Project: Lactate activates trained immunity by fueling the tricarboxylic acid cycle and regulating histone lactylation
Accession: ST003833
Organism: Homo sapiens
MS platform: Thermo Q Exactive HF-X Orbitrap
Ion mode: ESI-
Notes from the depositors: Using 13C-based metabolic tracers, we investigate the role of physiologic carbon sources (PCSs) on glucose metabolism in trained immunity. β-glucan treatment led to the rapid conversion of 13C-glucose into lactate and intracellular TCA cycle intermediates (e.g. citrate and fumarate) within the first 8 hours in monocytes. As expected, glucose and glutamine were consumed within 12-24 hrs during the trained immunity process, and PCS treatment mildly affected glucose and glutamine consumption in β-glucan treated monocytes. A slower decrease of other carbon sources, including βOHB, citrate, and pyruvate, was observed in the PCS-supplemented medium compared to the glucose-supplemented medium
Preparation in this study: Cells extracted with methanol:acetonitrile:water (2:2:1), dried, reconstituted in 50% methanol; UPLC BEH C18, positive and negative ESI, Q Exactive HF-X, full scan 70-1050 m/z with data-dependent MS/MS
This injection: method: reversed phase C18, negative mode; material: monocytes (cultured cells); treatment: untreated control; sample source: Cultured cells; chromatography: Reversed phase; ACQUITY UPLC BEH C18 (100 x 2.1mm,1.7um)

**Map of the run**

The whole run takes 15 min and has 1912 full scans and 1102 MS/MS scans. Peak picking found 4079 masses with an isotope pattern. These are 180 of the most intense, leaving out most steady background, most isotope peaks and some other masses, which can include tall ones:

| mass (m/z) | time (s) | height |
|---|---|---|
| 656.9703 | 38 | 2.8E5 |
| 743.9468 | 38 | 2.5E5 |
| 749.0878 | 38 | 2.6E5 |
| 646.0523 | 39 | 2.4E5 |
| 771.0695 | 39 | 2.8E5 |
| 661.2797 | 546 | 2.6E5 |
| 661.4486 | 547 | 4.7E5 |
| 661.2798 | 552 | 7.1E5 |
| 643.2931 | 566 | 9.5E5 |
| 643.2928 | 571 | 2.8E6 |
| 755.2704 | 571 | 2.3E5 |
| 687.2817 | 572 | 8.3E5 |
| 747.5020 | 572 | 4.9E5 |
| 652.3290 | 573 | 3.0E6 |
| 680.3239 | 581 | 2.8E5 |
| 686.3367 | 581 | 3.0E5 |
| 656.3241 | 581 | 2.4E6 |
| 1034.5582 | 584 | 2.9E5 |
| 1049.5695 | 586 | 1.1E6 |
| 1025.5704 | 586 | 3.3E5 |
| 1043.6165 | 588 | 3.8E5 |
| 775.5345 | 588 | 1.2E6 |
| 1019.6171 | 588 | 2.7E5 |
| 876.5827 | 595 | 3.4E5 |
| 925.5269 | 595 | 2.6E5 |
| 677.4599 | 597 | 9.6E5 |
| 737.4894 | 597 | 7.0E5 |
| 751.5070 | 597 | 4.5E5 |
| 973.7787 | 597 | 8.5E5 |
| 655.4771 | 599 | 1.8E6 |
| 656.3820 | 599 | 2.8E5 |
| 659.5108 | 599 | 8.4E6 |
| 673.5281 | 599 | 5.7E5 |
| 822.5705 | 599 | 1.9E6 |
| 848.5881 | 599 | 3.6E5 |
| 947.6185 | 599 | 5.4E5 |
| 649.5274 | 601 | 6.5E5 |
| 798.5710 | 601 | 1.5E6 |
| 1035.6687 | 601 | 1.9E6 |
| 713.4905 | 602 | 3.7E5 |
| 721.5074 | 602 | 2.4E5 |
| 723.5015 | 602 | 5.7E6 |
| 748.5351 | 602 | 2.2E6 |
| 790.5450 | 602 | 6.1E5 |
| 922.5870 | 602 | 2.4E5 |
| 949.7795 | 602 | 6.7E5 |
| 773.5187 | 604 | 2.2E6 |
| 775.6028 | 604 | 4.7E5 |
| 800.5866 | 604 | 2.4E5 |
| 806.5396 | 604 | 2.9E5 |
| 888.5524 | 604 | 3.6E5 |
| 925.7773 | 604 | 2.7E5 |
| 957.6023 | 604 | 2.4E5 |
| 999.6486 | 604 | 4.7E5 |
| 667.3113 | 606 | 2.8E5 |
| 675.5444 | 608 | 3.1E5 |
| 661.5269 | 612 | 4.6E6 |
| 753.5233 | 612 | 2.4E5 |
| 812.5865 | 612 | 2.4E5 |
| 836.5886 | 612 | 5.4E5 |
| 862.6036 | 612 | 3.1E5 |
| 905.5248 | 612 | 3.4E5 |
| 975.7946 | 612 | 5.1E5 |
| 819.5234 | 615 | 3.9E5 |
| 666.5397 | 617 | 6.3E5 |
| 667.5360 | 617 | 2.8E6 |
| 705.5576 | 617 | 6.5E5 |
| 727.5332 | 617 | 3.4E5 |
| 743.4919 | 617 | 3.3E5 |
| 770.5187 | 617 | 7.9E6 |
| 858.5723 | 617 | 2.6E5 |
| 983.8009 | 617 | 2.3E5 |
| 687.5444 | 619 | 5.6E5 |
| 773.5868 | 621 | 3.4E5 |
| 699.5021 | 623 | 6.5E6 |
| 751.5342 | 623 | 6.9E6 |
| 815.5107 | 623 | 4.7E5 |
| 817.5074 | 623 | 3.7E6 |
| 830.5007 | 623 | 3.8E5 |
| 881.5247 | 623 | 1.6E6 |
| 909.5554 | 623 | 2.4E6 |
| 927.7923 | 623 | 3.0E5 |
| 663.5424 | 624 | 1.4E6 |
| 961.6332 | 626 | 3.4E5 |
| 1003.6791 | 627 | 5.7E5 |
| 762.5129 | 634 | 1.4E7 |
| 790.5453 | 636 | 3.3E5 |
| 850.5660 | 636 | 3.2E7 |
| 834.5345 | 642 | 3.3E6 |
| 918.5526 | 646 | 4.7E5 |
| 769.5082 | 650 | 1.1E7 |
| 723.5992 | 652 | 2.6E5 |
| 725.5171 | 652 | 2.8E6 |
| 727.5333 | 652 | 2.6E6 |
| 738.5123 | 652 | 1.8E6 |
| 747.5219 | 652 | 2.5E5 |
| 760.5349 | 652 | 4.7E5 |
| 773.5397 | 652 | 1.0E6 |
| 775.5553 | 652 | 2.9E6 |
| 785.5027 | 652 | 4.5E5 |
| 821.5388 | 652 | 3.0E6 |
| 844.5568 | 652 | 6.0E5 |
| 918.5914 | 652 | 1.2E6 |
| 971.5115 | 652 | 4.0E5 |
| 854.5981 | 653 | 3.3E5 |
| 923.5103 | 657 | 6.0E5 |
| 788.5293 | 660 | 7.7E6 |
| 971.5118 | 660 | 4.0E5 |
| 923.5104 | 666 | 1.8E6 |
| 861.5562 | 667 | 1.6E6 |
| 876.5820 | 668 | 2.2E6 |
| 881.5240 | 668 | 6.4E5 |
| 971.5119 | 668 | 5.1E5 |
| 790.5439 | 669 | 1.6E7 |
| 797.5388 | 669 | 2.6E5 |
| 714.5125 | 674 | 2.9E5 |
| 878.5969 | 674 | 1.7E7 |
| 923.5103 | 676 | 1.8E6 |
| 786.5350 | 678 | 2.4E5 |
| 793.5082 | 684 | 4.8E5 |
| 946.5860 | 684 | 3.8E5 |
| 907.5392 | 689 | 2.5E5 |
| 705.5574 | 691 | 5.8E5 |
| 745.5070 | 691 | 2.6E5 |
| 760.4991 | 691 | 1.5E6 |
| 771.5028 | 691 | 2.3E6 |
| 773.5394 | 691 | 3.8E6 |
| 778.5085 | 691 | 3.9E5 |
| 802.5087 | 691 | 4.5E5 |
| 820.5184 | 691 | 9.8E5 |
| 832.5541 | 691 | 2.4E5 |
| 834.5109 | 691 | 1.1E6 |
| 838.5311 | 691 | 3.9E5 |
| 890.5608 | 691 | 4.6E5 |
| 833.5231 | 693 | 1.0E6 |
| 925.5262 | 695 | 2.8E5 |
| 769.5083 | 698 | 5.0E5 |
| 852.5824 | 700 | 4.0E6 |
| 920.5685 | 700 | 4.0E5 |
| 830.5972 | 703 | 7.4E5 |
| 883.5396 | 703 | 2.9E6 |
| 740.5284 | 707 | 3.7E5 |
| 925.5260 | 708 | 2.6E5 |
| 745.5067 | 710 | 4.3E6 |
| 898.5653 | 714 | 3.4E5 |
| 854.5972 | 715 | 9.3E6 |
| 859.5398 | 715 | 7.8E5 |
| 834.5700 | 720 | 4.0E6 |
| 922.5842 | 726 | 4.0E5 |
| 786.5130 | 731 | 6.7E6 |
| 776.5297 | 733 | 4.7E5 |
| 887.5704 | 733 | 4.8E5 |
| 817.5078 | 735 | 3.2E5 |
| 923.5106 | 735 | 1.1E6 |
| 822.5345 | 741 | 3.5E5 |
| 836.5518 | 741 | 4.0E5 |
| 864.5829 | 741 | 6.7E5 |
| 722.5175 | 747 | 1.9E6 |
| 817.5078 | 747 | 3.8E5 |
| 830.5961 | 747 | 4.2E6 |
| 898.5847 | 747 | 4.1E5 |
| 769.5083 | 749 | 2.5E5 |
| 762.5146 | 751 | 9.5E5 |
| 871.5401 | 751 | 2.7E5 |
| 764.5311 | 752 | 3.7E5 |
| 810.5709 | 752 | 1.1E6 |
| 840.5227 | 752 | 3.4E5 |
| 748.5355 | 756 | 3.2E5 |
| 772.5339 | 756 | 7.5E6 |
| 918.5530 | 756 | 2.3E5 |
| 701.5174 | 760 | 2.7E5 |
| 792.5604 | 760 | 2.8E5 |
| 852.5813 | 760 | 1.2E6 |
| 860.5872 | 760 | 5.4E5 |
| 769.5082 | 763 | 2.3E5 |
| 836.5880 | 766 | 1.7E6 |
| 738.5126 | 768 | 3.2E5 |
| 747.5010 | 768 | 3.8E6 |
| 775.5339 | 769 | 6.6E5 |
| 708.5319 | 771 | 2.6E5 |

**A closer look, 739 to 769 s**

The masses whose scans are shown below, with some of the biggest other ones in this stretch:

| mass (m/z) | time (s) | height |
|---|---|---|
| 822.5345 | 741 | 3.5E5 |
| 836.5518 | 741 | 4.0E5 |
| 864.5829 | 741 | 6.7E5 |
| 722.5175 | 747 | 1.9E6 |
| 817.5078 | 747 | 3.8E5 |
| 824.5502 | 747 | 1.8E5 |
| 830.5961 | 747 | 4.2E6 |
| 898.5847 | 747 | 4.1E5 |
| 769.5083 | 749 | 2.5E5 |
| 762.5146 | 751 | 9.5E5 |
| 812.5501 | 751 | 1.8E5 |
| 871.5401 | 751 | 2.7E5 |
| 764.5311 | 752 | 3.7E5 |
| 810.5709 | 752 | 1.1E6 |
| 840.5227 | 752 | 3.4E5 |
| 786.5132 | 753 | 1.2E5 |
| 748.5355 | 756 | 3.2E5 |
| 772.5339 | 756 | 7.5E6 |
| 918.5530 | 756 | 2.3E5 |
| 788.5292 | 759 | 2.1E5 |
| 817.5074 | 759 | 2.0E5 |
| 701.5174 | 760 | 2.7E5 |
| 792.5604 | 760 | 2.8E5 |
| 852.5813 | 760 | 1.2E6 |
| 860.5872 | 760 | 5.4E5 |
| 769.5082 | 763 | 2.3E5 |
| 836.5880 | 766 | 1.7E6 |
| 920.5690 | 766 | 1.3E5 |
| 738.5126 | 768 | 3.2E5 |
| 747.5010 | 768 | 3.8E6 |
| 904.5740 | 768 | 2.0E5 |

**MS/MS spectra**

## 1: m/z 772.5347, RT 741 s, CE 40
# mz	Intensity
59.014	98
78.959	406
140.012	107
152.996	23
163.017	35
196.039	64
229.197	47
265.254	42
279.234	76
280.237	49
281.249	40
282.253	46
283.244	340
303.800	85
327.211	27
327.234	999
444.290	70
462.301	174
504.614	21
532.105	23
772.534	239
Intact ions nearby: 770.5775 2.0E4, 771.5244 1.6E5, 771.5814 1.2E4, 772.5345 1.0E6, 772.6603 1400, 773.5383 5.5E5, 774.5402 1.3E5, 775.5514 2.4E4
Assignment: Fragment formulas: 327.234 C22H31O2-, 283.244 C21H31-, 78.959 O3P-. C45H75NO7P-; most likely C45H76NO7P as [M-H]-. No structure assigned. Class: Glycerophospholipids.

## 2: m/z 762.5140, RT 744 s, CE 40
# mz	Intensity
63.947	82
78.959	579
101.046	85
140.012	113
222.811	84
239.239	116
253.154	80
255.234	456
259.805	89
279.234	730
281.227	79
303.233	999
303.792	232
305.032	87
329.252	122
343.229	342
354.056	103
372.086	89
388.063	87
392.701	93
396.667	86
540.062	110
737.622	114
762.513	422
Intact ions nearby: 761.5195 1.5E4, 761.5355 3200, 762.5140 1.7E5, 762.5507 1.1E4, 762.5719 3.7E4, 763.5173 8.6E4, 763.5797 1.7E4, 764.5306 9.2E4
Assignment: Assigned product ions: 303.233 C20H31O2-, 279.234 C18H31O2-, 78.959 O3P-. Lipid: PE 18:2_20:4 (C43H74NO8P, [M-H]-). Double-bond positions are not determined.

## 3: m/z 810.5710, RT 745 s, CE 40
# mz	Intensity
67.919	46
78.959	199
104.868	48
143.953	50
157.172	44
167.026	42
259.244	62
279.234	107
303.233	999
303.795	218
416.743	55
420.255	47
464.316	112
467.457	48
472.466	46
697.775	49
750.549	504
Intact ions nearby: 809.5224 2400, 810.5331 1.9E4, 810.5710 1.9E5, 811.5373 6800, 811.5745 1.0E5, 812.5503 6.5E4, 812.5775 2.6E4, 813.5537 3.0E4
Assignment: Fragments: 750.549 C43H77NO7P-, 464.316 C23H47NO6P-, 303.233 C20H31O2-, 78.959 O3P-. C45H81NO9P-; most likely C44H80NO7P as [M+HCOO]-. No structure assigned. Class: Glycerophospholipids.

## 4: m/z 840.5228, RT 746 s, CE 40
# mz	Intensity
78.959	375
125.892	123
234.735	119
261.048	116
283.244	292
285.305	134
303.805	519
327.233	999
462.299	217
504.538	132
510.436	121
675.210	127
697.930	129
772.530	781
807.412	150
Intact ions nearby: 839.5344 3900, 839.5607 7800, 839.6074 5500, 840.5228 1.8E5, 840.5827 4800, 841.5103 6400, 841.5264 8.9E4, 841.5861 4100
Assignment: Elutes with scan 1, and the two masses fit one molecule, C45H76NO7P, as [M-H]- there and [M-H+HCOONa]- here. Lipid PE O-40:8 (C45H76NO7P, [M-H+HCOONa]-); chains and positions are not fixed. Another ion of the same compound would help confirm this.

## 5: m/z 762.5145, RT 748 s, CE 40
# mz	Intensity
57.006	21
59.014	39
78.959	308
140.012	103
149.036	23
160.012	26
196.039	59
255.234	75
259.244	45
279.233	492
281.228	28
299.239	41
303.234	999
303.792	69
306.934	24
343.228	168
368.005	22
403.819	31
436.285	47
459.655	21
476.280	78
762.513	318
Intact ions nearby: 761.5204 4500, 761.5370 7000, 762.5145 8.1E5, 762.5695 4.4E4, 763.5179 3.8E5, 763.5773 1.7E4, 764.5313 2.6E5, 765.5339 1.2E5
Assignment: Fragment formulas: 303.234 C20H31O2-, 279.233 C18H31O2-, 140.012 C2H7NO4P-, 78.959 O3P-. phosphatidylethanolamine; PE 18:2_20:4; C43H74NO8P; [M-H]-. Double-bond positions are not determined.

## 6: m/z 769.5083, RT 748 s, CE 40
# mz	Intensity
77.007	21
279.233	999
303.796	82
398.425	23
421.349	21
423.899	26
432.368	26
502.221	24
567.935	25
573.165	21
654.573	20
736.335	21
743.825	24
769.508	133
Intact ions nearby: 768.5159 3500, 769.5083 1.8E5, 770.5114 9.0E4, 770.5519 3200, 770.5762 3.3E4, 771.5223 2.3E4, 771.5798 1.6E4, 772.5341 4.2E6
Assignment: Ion formula probably C42H74O10P-.

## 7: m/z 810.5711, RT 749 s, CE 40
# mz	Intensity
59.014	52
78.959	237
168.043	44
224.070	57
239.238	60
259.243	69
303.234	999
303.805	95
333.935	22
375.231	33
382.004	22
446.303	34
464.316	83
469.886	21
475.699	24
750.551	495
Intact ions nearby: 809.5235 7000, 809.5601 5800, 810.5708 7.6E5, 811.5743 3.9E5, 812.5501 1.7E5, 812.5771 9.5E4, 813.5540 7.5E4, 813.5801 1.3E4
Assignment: Fragments: 464.316 C23H47NO6P-, 303.234 C20H31O2-, 78.959 O3P-. C45H81NO9P-; most likely C44H80NO7P as [M+HCOO]-. No structure assigned. Class: Glycerophospholipids.

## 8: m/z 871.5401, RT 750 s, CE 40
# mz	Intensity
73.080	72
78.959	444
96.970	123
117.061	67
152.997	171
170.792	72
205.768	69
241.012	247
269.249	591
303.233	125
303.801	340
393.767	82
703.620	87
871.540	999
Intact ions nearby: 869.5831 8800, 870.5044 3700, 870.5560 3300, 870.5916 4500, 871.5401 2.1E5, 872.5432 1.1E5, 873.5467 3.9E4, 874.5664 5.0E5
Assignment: Peaks explained: 269.249 C17H33O2-, 241.012 C6H10O8P-, 152.997 C3H6O5P-, 78.959 O3P-. Level 3: PI 17:0_20:4 | C46H81O13P | [M-H]-. Chain lengths come from the fragments; sn-positions and double-bond positions are open.

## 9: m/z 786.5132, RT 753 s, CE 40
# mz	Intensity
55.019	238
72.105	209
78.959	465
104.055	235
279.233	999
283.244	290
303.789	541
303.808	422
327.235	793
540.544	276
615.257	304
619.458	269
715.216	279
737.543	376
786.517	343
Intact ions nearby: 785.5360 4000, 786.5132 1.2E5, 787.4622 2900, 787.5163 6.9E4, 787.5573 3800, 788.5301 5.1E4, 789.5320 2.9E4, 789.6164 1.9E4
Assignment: Fragment formulas: 327.235 C22H31O2-, 279.233 C18H31O2-. C45H73NO8P-; most likely C45H74NO8P as [M-H]-. No structure assigned.

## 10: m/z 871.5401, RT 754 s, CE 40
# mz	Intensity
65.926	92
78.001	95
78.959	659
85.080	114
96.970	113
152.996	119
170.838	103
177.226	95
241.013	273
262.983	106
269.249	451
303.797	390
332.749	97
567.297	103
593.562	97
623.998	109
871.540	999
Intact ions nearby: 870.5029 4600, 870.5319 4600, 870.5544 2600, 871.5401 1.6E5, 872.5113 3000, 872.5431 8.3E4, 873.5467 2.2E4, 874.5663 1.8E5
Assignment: Assigned ions: 567.297 C26H48O11P-, 269.249 C17H33O2-, 241.013 C6H10O8P-, 152.996 C3H6O5P-, 96.970 H2O4P-, 78.959 O3P-. Lipid PI 37:4 (C46H81O13P, [M-H]-); chains and positions are not fixed.

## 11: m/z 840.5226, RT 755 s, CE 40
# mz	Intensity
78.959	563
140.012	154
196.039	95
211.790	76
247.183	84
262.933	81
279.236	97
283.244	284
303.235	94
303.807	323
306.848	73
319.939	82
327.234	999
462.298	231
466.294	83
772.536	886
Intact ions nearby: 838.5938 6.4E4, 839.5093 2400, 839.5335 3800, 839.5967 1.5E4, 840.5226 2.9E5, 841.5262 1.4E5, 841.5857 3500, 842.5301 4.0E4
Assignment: This mass peaks at the same time as that of scan 1, and the two masses fit one molecule, C45H76NO7P, as [M-H]- there and [M-H+HCOONa]- here. That would make the ion C46H76NNaO9P-.

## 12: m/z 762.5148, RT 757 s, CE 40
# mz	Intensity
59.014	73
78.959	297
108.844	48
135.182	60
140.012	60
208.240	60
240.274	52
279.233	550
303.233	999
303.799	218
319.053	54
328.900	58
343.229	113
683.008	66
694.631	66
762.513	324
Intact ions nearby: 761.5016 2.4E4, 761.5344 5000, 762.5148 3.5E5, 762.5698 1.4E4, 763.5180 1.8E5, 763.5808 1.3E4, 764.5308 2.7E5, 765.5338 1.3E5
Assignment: Peaks explained: 343.229 C22H31O3-, 303.233 C20H31O2-, 279.233 C18H31O2-, 78.959 O3P-. [M-H]- of PE 18:2_20:4, C43H74NO8P (rule-based lipid annotation).

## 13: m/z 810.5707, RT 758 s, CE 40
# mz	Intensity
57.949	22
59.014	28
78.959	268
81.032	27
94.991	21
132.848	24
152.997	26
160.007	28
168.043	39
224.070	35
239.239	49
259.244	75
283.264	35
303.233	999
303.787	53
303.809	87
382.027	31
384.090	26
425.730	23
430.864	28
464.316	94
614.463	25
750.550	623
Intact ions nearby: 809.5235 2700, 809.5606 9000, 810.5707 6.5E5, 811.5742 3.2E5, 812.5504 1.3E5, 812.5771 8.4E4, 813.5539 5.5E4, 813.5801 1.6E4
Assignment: Fragment formulas: 464.316 C23H47NO6P-, 303.233 C20H31O2-, 259.244 C19H31-, 239.239 C16H31O-, 78.959 O3P-. C45H81NO9P-; most likely C44H80NO7P as [M+HCOO]-. No structure assigned. Class: Glycerophospholipids.

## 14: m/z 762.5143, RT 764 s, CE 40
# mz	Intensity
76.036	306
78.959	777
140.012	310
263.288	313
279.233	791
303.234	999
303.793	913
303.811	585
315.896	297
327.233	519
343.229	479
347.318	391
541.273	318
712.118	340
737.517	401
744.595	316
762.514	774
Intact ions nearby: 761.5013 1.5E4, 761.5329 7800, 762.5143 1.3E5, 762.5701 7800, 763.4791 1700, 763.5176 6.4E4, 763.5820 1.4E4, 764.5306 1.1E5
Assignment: Assigned ions: 327.233 C22H31O2-, 303.234 C20H31O2-, 279.233 C18H31O2-, 78.959 O3P-. The fragments point to phosphatidylethanolamine: PE 18:2_20:4, C43H74NO8P, [M-H]-.

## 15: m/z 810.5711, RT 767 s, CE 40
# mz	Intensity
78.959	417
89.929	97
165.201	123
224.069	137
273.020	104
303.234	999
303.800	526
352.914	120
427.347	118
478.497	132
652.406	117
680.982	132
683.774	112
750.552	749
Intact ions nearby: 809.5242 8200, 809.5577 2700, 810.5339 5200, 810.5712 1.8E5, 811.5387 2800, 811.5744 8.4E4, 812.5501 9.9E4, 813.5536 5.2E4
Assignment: Fragment formulas: 303.234 C20H31O2-, 224.069 C7H15NO5P-, 78.959 O3P-. Ion formula probably C45H81NO9P-.

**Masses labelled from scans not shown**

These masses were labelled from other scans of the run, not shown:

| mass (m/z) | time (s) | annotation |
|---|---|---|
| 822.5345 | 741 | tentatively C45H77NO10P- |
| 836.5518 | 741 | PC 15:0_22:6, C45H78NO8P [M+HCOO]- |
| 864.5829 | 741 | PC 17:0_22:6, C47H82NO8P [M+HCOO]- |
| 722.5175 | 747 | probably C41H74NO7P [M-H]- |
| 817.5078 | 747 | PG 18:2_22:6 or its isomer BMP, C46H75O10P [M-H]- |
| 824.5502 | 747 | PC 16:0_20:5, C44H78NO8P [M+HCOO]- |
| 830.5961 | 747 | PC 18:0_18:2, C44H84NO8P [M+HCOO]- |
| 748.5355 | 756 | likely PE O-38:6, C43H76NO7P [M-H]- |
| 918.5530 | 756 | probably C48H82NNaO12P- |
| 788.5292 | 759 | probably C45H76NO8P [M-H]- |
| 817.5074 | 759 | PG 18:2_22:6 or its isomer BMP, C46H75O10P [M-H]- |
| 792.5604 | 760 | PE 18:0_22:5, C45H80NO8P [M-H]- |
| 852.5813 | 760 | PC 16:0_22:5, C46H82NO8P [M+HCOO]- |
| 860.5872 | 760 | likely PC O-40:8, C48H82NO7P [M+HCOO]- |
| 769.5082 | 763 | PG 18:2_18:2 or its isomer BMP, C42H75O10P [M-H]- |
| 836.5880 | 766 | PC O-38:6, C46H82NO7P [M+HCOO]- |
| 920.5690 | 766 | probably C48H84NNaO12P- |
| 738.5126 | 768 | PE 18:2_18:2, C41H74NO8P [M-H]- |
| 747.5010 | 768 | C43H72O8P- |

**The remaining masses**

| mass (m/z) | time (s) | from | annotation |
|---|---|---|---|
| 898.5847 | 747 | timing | probably [M+HCOO+HCOONa]- of the molecule that gives 830.5961 (PC 18:0_18:2) |
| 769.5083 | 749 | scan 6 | tentatively C42H74O10P- |
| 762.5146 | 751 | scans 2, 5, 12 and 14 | PE 18:2_20:4, C43H74NO8P [M-H]- |
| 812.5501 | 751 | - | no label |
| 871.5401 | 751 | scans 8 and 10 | PI 17:0_20:4, C46H81O13P [M-H]- |
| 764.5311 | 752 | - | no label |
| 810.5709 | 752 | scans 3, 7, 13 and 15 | probably C44H80NO7P [M+HCOO]- |
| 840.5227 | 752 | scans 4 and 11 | likely PE O-40:8, C45H76NO7P [M-H+HCOONa]- |
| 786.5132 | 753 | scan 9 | probably C45H74NO8P [M-H]- |
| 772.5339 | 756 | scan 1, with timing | probably [M-H]- of the molecule that gives 840.5227 (likely PE O-40:8) |
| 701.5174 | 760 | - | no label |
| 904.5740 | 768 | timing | probably [M+HCOO+HCOONa]- of the molecule that gives 836.5880 (PC O-38:6) |

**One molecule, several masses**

- At 747 s, 2 masses probably come from one molecule, PC 18:0_18:2 (C44H84NO8P): 830.5961 [M+HCOO]- and 898.5847 [M+HCOO+HCOONa]-.
- At 752 s, 2 masses probably come from one molecule, likely PE O-40:8 (C45H76NO7P): 840.5227 [M-H+HCOONa]- and 772.5339 [M-H]-.
- At 766 s, 2 masses probably come from one molecule, PC O-38:6 (C46H82NO7P): 836.5880 [M+HCOO]- and 904.5740 [M+HCOO+HCOONa]-.